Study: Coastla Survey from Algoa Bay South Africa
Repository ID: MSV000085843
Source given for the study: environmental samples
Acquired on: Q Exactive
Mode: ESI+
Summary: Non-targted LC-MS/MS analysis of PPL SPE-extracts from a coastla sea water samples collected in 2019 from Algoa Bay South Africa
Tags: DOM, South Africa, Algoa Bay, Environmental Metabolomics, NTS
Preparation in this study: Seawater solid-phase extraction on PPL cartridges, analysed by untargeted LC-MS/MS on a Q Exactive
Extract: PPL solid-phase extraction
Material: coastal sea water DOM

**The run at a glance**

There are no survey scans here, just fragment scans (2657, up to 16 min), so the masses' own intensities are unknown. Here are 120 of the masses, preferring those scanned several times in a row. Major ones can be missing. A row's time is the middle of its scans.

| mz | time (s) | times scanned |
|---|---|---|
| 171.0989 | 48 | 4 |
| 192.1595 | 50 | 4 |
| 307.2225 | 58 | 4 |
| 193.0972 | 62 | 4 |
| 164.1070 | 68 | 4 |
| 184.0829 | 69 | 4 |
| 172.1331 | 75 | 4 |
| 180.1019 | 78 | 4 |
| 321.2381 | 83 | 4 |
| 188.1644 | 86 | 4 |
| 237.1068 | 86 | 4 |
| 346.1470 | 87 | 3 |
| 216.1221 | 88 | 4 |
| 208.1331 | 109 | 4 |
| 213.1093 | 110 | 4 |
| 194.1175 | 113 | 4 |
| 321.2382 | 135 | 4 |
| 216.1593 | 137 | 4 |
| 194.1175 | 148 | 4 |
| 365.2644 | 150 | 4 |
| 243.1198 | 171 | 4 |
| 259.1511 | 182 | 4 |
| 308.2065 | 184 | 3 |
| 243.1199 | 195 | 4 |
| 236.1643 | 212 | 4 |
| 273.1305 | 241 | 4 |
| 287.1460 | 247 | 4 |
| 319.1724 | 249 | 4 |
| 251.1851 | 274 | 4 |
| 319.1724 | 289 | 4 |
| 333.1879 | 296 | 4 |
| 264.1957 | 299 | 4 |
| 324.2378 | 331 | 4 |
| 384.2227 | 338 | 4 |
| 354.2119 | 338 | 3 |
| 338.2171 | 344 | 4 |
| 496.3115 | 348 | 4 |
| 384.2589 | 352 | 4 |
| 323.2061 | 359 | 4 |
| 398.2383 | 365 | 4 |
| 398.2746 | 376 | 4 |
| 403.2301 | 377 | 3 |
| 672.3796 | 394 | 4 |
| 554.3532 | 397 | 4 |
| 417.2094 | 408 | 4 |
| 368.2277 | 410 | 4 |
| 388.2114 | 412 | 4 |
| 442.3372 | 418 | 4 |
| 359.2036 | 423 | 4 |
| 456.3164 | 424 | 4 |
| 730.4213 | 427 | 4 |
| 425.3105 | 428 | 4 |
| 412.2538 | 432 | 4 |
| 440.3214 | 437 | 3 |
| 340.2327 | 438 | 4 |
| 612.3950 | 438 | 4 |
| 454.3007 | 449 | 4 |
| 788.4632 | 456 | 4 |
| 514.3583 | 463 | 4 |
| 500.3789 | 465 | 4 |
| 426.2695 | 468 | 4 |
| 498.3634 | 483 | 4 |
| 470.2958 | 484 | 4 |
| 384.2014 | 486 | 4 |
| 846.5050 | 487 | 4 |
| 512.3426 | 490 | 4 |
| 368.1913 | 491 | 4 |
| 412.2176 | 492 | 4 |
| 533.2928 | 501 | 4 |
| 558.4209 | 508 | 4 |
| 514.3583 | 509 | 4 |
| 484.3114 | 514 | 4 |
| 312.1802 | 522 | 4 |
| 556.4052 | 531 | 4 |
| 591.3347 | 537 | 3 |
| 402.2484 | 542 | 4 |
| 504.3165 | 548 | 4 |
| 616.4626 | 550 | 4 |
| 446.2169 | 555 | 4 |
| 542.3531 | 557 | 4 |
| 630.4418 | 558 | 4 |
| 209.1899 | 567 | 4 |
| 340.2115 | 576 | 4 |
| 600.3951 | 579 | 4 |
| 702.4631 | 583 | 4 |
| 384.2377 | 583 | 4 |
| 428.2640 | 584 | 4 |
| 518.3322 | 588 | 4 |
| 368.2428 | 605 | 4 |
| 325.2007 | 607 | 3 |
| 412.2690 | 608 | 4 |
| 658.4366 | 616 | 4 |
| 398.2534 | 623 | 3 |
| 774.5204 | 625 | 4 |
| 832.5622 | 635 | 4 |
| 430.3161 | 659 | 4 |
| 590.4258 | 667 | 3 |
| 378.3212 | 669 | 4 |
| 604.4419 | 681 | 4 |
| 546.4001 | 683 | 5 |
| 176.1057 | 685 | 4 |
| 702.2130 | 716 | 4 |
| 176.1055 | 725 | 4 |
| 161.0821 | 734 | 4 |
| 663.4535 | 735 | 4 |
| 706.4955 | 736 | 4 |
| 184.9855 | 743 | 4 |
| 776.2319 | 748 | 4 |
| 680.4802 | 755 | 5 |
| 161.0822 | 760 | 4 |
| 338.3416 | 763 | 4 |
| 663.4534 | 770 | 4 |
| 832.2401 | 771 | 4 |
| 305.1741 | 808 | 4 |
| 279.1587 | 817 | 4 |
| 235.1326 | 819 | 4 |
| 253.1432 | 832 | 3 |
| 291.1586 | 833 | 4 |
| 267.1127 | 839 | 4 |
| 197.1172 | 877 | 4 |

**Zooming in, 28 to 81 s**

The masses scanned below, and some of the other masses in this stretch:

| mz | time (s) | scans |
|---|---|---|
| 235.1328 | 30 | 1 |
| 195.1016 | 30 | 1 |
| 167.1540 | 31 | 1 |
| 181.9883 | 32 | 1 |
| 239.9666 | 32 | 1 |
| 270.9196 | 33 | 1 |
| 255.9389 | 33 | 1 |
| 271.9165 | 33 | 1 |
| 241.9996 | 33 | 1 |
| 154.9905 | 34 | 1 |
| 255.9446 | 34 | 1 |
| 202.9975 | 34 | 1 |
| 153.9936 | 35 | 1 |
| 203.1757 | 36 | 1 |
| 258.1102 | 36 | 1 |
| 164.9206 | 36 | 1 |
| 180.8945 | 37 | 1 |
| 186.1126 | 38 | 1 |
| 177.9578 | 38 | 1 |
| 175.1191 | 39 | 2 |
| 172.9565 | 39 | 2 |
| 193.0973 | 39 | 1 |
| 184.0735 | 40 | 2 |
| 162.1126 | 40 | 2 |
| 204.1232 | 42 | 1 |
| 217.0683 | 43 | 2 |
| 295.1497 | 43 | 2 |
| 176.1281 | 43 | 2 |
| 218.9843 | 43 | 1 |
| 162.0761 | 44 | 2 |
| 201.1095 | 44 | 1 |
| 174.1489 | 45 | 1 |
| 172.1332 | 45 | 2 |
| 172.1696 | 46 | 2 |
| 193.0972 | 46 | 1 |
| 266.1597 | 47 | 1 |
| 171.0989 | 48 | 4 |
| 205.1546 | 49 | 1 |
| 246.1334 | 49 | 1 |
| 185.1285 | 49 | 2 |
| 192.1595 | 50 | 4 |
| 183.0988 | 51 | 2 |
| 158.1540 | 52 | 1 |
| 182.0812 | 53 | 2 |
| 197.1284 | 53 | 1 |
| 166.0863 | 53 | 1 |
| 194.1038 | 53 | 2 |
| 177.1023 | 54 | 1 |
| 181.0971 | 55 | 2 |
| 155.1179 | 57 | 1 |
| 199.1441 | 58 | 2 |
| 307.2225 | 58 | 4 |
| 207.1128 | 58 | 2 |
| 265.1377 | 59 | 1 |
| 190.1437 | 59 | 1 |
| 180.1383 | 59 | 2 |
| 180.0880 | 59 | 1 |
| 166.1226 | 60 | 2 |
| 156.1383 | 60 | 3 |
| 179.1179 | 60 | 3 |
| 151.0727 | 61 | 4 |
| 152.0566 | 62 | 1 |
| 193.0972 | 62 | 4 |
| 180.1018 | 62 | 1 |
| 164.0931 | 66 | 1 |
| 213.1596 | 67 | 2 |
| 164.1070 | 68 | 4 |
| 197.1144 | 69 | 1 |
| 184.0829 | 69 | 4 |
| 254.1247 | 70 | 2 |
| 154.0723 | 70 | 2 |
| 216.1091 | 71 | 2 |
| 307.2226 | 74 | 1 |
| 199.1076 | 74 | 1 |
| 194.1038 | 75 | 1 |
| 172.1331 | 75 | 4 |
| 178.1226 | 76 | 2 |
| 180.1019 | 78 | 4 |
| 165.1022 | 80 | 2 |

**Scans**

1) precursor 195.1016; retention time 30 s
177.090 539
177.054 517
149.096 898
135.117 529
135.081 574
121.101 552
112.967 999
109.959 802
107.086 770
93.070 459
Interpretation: Likely formula C11H14O3 ([M+H]+, ion C11H15O3+). Confidence 0.86.
Annotated peaks: 93.070 C7H9+; 107.086 C8H11+; 121.101 C9H13+; 135.081 C9H11O+; 149.096 C10H13O+

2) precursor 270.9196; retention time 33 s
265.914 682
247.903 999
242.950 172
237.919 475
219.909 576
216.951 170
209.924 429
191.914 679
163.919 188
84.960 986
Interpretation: Reads as inorganic or metal-containing ion. Confidence 0.80.

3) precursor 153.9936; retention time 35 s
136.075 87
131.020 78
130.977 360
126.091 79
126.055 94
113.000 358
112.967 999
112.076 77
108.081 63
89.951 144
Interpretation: Reads as inorganic or metal-containing ion. Confidence 0.80.

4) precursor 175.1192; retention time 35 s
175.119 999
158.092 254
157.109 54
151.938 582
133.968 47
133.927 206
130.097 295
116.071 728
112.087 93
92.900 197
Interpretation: Likely formula C6H14N4O2 ([M+H]+, ion C6H15N4O2+). Confidence 0.95.
Ranked candidates for C6H14N4O2 [M+H]+: 0.37 Arginine, NC(N)=NCCCC(N)C(=O)O; 0.63 not listed
Annotated peaks: 112.087 C5H10N3+; 116.071 C5H10NO2+; 130.097 C5H12N3O+; 157.109 C6H13N4O+; 158.092 C6H12N3O2+; 175.119 C6H15N4O2+ precursor

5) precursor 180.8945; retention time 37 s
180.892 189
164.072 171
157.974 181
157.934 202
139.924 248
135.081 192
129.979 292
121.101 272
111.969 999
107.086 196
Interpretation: No annotation.

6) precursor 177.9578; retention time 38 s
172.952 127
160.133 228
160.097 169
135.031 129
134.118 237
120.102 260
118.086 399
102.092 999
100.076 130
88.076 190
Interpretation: Unknown.

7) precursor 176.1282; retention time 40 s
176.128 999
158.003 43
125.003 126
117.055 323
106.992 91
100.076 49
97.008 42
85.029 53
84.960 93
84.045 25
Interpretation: The ion is C8H18NO3+. Confidence 0.93.
Annotated peaks: 84.045 C4H6NO+; 85.029 C4H5O2+; 100.076 C5H10NO+; 117.055 C5H9O3+; 176.128 C8H18NO3+ precursor

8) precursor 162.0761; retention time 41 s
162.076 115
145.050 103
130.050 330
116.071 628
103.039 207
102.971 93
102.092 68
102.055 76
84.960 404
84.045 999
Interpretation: Likely formula C6H11NO4 ([M+H]+, ion C6H12NO4+). Confidence 0.91.
Annotated peaks: 84.045 C4H6NO+; 102.055 C4H8NO2+; 103.039 C4H7O3+; 116.071 C5H10NO2+; 130.050 C5H8NO3+; 145.050 C6H9O4+; 162.076 C6H12NO4+ precursor

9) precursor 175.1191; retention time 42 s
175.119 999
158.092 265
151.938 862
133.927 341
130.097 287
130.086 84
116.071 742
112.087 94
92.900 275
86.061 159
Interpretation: Likely formula C6H14N4O2 ([M+H]+, ion C6H15N4O2+). Confidence 0.95.
Ranked candidates for C6H14N4O2 [M+H]+: 0.36 Arginine, NC(N)=NCCCC(N)C(=O)O; 0.64 not listed
Annotated peaks: 86.061 C4H8NO+; 112.087 C5H10N3+; 116.071 C5H10NO2+; 130.097 C5H12N3O+; 158.092 C6H12N3O2+; 175.119 C6H15N4O2+ precursor

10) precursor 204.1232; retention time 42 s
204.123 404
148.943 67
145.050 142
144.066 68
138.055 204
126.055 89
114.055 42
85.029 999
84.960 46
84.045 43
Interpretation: [M]+ of C9H18NO4; a weak lead is Acetylcarnitine, CC(=O)OC(CC(=O)O)C[N+](C)(C)C or something close to it. Confidence 0.56.
Annotated peaks: 84.045 C4H6NO+; 85.029 C4H5O2+; 114.055 C5H8NO2+; 126.055 C6H8NO2+; 138.055 C7H8NO2+; 144.066 C6H10NO3+; 145.050 C6H9O4+; 204.123 C9H18NO4+ precursor

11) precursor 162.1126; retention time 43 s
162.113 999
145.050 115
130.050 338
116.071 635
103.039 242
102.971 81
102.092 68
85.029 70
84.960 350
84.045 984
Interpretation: The ion is C7H16NO3+. Confidence 0.98.
Annotated peaks: 84.045 C4H6NO+; 85.029 C4H5O2+; 102.092 C5H12NO+; 103.039 C4H7O3+; 116.071 C5H10NO2+; 162.113 C7H16NO3+ precursor

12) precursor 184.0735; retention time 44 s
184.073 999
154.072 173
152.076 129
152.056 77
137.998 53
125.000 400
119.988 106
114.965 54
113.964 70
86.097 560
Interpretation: Best ion formula, uncertain: C5H15NO4P+. Confidence 0.87. Class: Organic phosphoric acids and derivatives.
Annotated peaks: 86.097 C5H12N+; 125.000 C2H6O4P+; 184.073 C5H15NO4P+ precursor

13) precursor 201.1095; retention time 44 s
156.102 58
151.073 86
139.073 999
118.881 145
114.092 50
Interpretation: Best ion formula, uncertain: C6H13N6O2+. Confidence 0.82.
Ranked candidates for C6H12N6O2 [M+H]+: 0.41 COCNc1nc(N)nc(NCO)n1; 0.59 not listed

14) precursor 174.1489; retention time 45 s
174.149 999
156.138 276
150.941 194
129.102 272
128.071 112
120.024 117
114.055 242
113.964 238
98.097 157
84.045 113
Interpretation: Likely formula C9H19NO2 ([M+H]+, ion C9H20NO2+).

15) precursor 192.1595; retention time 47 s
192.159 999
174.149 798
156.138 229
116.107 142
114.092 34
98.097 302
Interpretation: Level 2: Triisopropanolamine | C9H21NO3 | [M+H]+ | CC(O)CN(CC(C)O)CC(C)O.
Annotated peaks: 98.097 C6H12N+; 114.092 C6H12NO+; 116.107 C6H14NO+; 156.138 C9H18NO+; 174.149 C9H20NO2+; 192.159 C9H22NO3+ precursor

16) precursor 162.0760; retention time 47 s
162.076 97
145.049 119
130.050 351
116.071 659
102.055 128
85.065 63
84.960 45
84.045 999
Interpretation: Likely formula C6H11NO4 ([M+H]+, ion C6H12NO4+). Confidence 0.95.
Annotated peaks: 84.045 C4H6NO+; 85.065 C5H9O+; 102.055 C4H8NO2+; 116.071 C5H10NO2+; 130.050 C5H8NO3+; 145.049 C6H9O4+; 162.076 C6H12NO4+ precursor

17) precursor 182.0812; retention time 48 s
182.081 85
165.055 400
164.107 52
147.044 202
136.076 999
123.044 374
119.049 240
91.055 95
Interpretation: [M+H]+, C9H11NO3, NC(Cc1ccc(O)cc1)C(=O)O, Tyrosine [level 2].
Annotated peaks: 91.055 C7H7+; 119.049 C8H7O+; 123.044 C7H7O2+; 136.076 C8H10NO+; 147.044 C9H7O2+; 165.055 C9H9O3+; 182.081 C9H12NO3+ precursor

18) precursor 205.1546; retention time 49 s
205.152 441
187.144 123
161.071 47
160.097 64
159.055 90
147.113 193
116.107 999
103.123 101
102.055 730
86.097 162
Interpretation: The ion is C9H21N2O3+. Confidence 0.98.
Annotated peaks: 86.097 C5H12N+; 102.055 C4H8NO2+; 103.123 C5H15N2+; 116.107 C6H14NO+; 147.113 C6H15N2O2+; 160.097 C7H14NO3+; 187.144 C9H19N2O2+; 205.152 C9H21N2O3+ precursor

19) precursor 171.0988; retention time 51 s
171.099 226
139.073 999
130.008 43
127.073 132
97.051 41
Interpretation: Likely formula C5H10N6O ([M+H]+, ion C5H11N6O+). Confidence 0.99. Class: Triazines.
Ranked candidates for C5H10N6O [M+H]+: 0.46 2-N-(methoxymethyl)-1,3,5-triazine-2,4,6-triamine, COCNc1nc(N)nc(N)n1; 0.54 not listed

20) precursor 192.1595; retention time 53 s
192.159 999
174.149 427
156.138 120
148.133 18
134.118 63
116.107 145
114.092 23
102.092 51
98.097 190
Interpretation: Triisopropanolamine, C9H21NO3, [M+H]+, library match (level 2). SMILES CC(O)CN(CC(C)O)CC(C)O.
Annotated peaks: 98.097 C6H12N+; 114.092 C6H12NO+; 116.107 C6H14NO+; 156.138 C9H18NO+; 174.149 C9H20NO2+; 192.159 C9H22NO3+ precursor

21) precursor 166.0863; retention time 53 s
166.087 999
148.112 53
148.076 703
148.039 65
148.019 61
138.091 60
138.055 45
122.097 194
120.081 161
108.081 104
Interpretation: Likely formula C9H11NO2 ([M+H]+, ion C9H12NO2+). Confidence 0.83.
Annotated peaks: 108.081 C7H10N+; 120.081 C8H10N+; 122.097 C8H12N+; 138.055 C7H8NO2+; 138.091 C8H12NO+; 148.076 C9H10NO+; 166.087 C9H12NO2+ precursor

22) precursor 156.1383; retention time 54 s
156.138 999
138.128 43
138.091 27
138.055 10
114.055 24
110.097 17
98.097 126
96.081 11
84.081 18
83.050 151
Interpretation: The ion is C9H18NO+. Possibly formed in the source. Confidence 0.99.
Annotated peaks: 83.050 C5H7O+; 84.081 C5H10N+; 96.081 C6H10N+; 98.097 C6H12N+; 110.097 C7H12N+; 138.128 C9H16N+; 156.138 C9H18NO+ precursor

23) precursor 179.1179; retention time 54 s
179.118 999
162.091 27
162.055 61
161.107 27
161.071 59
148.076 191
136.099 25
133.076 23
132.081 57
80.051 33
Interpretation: The ion is C10H15N2O+. Confidence 0.97.
Annotated peaks: 132.081 C9H10N+; 133.076 C8H9N2+; 136.099 C8H12N2+•; 148.076 C9H10NO+; 161.107 C10H13N2+; 162.091 C10H12NO+; 179.118 C10H15N2O+ precursor

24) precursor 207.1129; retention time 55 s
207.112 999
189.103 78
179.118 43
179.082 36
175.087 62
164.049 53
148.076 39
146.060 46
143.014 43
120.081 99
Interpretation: The ion is C11H15N2O2+. Confidence 0.99.
Annotated peaks: 120.081 C8H10N+; 146.060 C9H8NO+; 148.076 C9H10NO+; 175.087 C10H11N2O+; 179.082 C9H11N2O2+; 179.118 C10H15N2O+; 189.103 C11H13N2O+; 207.112 C11H15N2O2+ precursor

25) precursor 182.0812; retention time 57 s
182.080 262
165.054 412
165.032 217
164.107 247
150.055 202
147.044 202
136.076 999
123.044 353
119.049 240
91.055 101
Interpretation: The ion is C9H12NO3+. Confidence 1.00.
Annotated peaks: 91.055 C7H7+; 119.049 C8H7O+; 123.044 C7H7O2+; 136.076 C8H10NO+; 147.044 C9H7O2+; 150.055 C8H8NO2+; 165.054 C9H9O3+; 182.080 C9H12NO3+ precursor

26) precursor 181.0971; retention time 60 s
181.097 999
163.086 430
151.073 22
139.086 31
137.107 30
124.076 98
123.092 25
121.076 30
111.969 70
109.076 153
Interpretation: The ion is C9H13N2O2+. Confidence 1.00.
Annotated peaks: 109.076 C6H9N2+; 121.076 C7H9N2+; 123.092 C7H11N2+; 124.076 C7H10NO+; 137.107 C8H13N2+; 139.086 C7H11N2O+; 163.086 C9H11N2O+; 181.097 C9H13N2O2+ precursor

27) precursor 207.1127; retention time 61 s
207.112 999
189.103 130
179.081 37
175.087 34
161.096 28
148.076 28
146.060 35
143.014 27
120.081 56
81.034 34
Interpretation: The ion is C11H15N2O2+. Confidence 0.99.
Annotated peaks: 81.034 C5H5O+; 120.081 C8H10N+; 146.060 C9H8NO+; 148.076 C9H10NO+; 175.087 C10H11N2O+; 179.081 C9H11N2O2+; 189.103 C11H13N2O+; 207.112 C11H15N2O2+ precursor

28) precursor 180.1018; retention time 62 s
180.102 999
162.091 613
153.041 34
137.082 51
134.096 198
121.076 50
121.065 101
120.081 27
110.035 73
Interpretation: Likely formula C10H13NO2 ([M+H]+, ion C10H14NO2+). Confidence 0.86.
Annotated peaks: 120.081 C8H10N+; 121.065 C8H9O+; 134.096 C9H12N+; 162.091 C10H12NO+; 180.102 C10H14NO2+ precursor

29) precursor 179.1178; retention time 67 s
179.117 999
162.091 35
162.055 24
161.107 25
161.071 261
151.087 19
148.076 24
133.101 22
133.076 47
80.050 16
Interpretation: The ion is C10H15N2O+.

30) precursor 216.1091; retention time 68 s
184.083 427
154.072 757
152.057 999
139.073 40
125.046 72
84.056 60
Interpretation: Likely formula C7H13N5O3 ([M+H]+, ion C7H14N5O3+). Confidence 0.96.
Ranked candidates for C7H13N5O3 [M+H]+: 0.14 COCNc1nc(O)nc(NCOC)n1 (in silico); 0.86 not listed
Annotated peaks: 84.056 C3H6N3+; 125.046 C4H5N4O+; 152.057 C5H6N5O+; 154.072 C5H8N5O+; 184.083 C6H10N5O2+

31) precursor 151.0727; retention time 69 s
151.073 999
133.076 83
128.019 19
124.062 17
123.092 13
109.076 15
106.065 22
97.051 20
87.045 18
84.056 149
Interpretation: Mass differences fit HCN to 124.062. By mass alone: 109.076 C6H9N2+, 106.065 C7H8N+, 97.051 C3H5N4+, 87.045 C4H7O2+.

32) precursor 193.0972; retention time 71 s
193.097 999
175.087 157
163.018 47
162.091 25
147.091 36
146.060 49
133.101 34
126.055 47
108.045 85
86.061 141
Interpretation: The ion is C10H13N2O2+. Confidence 1.00.
Annotated peaks: 86.061 C4H8NO+; 108.045 C6H6NO+; 126.055 C6H8NO2+; 146.060 C9H8NO+; 147.091 C9H11N2+; 175.087 C10H11N2O+; 193.097 C10H13N2O2+ precursor

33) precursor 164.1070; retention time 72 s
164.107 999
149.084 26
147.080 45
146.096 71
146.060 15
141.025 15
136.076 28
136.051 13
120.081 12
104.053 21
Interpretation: Likely formula C10H13NO ([M+H]+, ion C10H14NO+). Confidence 0.76.
Ranked candidates for C10H13NO [M+H]+: 0.18 Methcathinone, CNC(C)C(=O)c1ccccc1; 0.82 not listed
Annotated peaks: 120.081 C8H10N+; 136.076 C8H10NO+; 146.096 C10H12N+; 147.080 C10H11O+; 149.084 C9H11NO+•; 164.107 C10H14NO+ precursor

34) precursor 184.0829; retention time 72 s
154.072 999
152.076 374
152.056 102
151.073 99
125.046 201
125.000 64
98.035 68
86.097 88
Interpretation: The ion is C6H10N5O2+. Possibly formed in the source. Confidence 0.91.
Annotated peaks: 98.035 C3H4N3O+; 125.046 C4H5N4O+; 152.056 C5H6N5O+; 154.072 C5H8N5O+

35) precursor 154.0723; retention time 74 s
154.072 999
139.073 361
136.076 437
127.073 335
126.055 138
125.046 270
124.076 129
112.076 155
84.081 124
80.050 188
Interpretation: The ion is C5H8N5O+. This ion alone may not settle the call.

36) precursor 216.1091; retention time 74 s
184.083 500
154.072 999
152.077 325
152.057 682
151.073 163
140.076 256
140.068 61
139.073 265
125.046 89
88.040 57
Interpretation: Likely formula C7H13N5O3 ([M+H]+, ion C7H14N5O3+). Confidence 0.75.
Annotated peaks: 88.040 C3H6NO2+; 125.046 C4H5N4O+; 152.057 C5H6N5O+; 154.072 C5H8N5O+; 184.083 C6H10N5O2+

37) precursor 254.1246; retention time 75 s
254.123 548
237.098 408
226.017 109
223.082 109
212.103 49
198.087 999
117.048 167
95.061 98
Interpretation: Mass differences fit NH3 to 237.098, CH5N to 223.082. Candidate ion formulas, none certain: C10H16N5O3+, score 0.93. Top candidate: [M+H]+ of C10H15N5O3. Under C10H16N5O3+: fragments: 237.098 C10H13N4O3+, 223.082 C9H11N4O3+, 212.103 C9H14N3O3+, 198.087 C8H12N3O3+, 95.061 C5H7N2+.

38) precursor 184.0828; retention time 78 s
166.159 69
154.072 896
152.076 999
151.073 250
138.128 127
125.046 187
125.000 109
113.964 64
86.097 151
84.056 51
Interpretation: The ion is C6H10N5O2+.

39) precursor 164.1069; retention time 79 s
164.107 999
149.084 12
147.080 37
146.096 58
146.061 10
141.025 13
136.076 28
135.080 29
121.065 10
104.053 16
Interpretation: Likely formula C10H13NO ([M+H]+, ion C10H14NO+). Confidence 0.78.
Ranked candidates for C10H13NO [M+H]+: 0.18 Methcathinone, CNC(C)C(=O)c1ccccc1; 0.82 not listed
Annotated peaks: 121.065 C8H9O+; 135.080 C9H11O+; 136.076 C8H10NO+; 146.096 C10H12N+; 147.080 C10H11O+; 164.107 C10H14NO+ precursor

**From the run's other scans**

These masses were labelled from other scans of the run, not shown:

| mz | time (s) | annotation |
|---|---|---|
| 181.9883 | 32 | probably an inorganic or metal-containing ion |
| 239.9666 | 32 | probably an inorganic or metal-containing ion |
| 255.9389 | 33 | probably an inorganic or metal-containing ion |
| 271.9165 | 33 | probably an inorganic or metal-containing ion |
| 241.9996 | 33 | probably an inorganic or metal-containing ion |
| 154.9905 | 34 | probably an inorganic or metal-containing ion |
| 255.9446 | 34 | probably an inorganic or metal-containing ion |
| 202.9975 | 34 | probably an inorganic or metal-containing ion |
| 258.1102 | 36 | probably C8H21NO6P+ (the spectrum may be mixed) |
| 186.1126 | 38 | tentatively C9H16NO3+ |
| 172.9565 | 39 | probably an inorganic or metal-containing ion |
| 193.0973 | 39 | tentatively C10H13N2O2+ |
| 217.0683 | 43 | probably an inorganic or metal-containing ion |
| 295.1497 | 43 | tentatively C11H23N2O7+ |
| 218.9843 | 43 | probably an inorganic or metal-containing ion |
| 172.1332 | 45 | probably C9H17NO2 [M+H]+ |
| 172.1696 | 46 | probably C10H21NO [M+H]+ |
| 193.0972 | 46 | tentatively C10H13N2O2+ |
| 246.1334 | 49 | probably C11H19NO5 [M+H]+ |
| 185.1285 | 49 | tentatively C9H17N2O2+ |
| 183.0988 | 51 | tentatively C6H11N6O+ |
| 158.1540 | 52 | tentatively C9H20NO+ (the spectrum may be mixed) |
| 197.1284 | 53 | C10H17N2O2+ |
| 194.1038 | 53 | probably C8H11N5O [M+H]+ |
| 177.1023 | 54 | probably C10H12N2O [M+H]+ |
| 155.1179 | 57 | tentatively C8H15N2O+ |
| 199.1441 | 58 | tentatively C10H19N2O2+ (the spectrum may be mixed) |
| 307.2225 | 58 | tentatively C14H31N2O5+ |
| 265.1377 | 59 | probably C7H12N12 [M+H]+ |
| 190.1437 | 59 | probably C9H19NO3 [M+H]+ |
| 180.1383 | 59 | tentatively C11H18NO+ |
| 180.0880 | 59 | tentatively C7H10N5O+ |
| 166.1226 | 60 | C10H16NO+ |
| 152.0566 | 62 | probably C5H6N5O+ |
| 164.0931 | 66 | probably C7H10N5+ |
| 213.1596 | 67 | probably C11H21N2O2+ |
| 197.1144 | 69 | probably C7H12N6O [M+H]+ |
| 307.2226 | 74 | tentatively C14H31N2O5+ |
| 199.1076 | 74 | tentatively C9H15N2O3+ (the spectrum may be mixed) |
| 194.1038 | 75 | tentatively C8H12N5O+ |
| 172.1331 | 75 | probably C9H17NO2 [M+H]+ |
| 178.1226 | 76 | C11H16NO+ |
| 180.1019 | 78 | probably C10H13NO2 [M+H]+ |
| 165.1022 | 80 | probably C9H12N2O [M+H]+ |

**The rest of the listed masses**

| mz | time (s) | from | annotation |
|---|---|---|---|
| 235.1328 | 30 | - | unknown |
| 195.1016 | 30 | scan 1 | probably C11H14O3 [M+H]+ |
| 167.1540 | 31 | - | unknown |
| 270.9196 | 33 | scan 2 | probably an inorganic or metal-containing ion |
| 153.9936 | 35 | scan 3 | probably an inorganic or metal-containing ion |
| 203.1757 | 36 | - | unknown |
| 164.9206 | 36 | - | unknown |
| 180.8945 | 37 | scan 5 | unknown |
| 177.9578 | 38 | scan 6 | unknown |
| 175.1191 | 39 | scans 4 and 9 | probably C6H14N4O2 [M+H]+ |
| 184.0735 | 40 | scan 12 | tentatively C5H15NO4P+ |
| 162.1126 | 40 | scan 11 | C7H16NO3+ |
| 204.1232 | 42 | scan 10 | tentatively Acetylcarnitine or an isomer, C9H18NO4 [M]+ |
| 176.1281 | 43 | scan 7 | C8H18NO3+ |
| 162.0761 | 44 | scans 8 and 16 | probably C6H11NO4 [M+H]+ |
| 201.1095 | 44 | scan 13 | tentatively C6H13N6O2+ |
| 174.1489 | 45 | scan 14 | probably C9H19NO2 [M+H]+ |
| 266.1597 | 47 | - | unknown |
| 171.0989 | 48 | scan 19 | probably C5H10N6O [M+H]+ |
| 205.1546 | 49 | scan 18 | C9H21N2O3+ |
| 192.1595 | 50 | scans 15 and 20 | putatively Triisopropanolamine, C9H21NO3 [M+H]+, usually a lab contaminant |
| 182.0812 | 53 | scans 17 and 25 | putatively Tyrosine, C9H11NO3 [M+H]+ |
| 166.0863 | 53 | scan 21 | probably C9H11NO2 [M+H]+ |
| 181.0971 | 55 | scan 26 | C9H13N2O2+ |
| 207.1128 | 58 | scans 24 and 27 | C11H15N2O2+ |
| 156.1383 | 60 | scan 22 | C9H18NO+ |
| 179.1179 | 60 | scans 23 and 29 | C10H15N2O+ |
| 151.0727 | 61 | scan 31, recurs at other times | unknown (perhaps background, or a peak's tail) |
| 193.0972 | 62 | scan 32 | C10H13N2O2+ |
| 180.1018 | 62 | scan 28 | probably C10H13NO2 [M+H]+ |
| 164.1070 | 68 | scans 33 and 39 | probably C10H13NO [M+H]+ |
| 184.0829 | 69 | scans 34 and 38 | C6H10N5O2+ |
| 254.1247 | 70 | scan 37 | unknown |
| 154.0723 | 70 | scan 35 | probably C5H8N5O+ |
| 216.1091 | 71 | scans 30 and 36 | probably C7H13N5O3 [M+H]+ |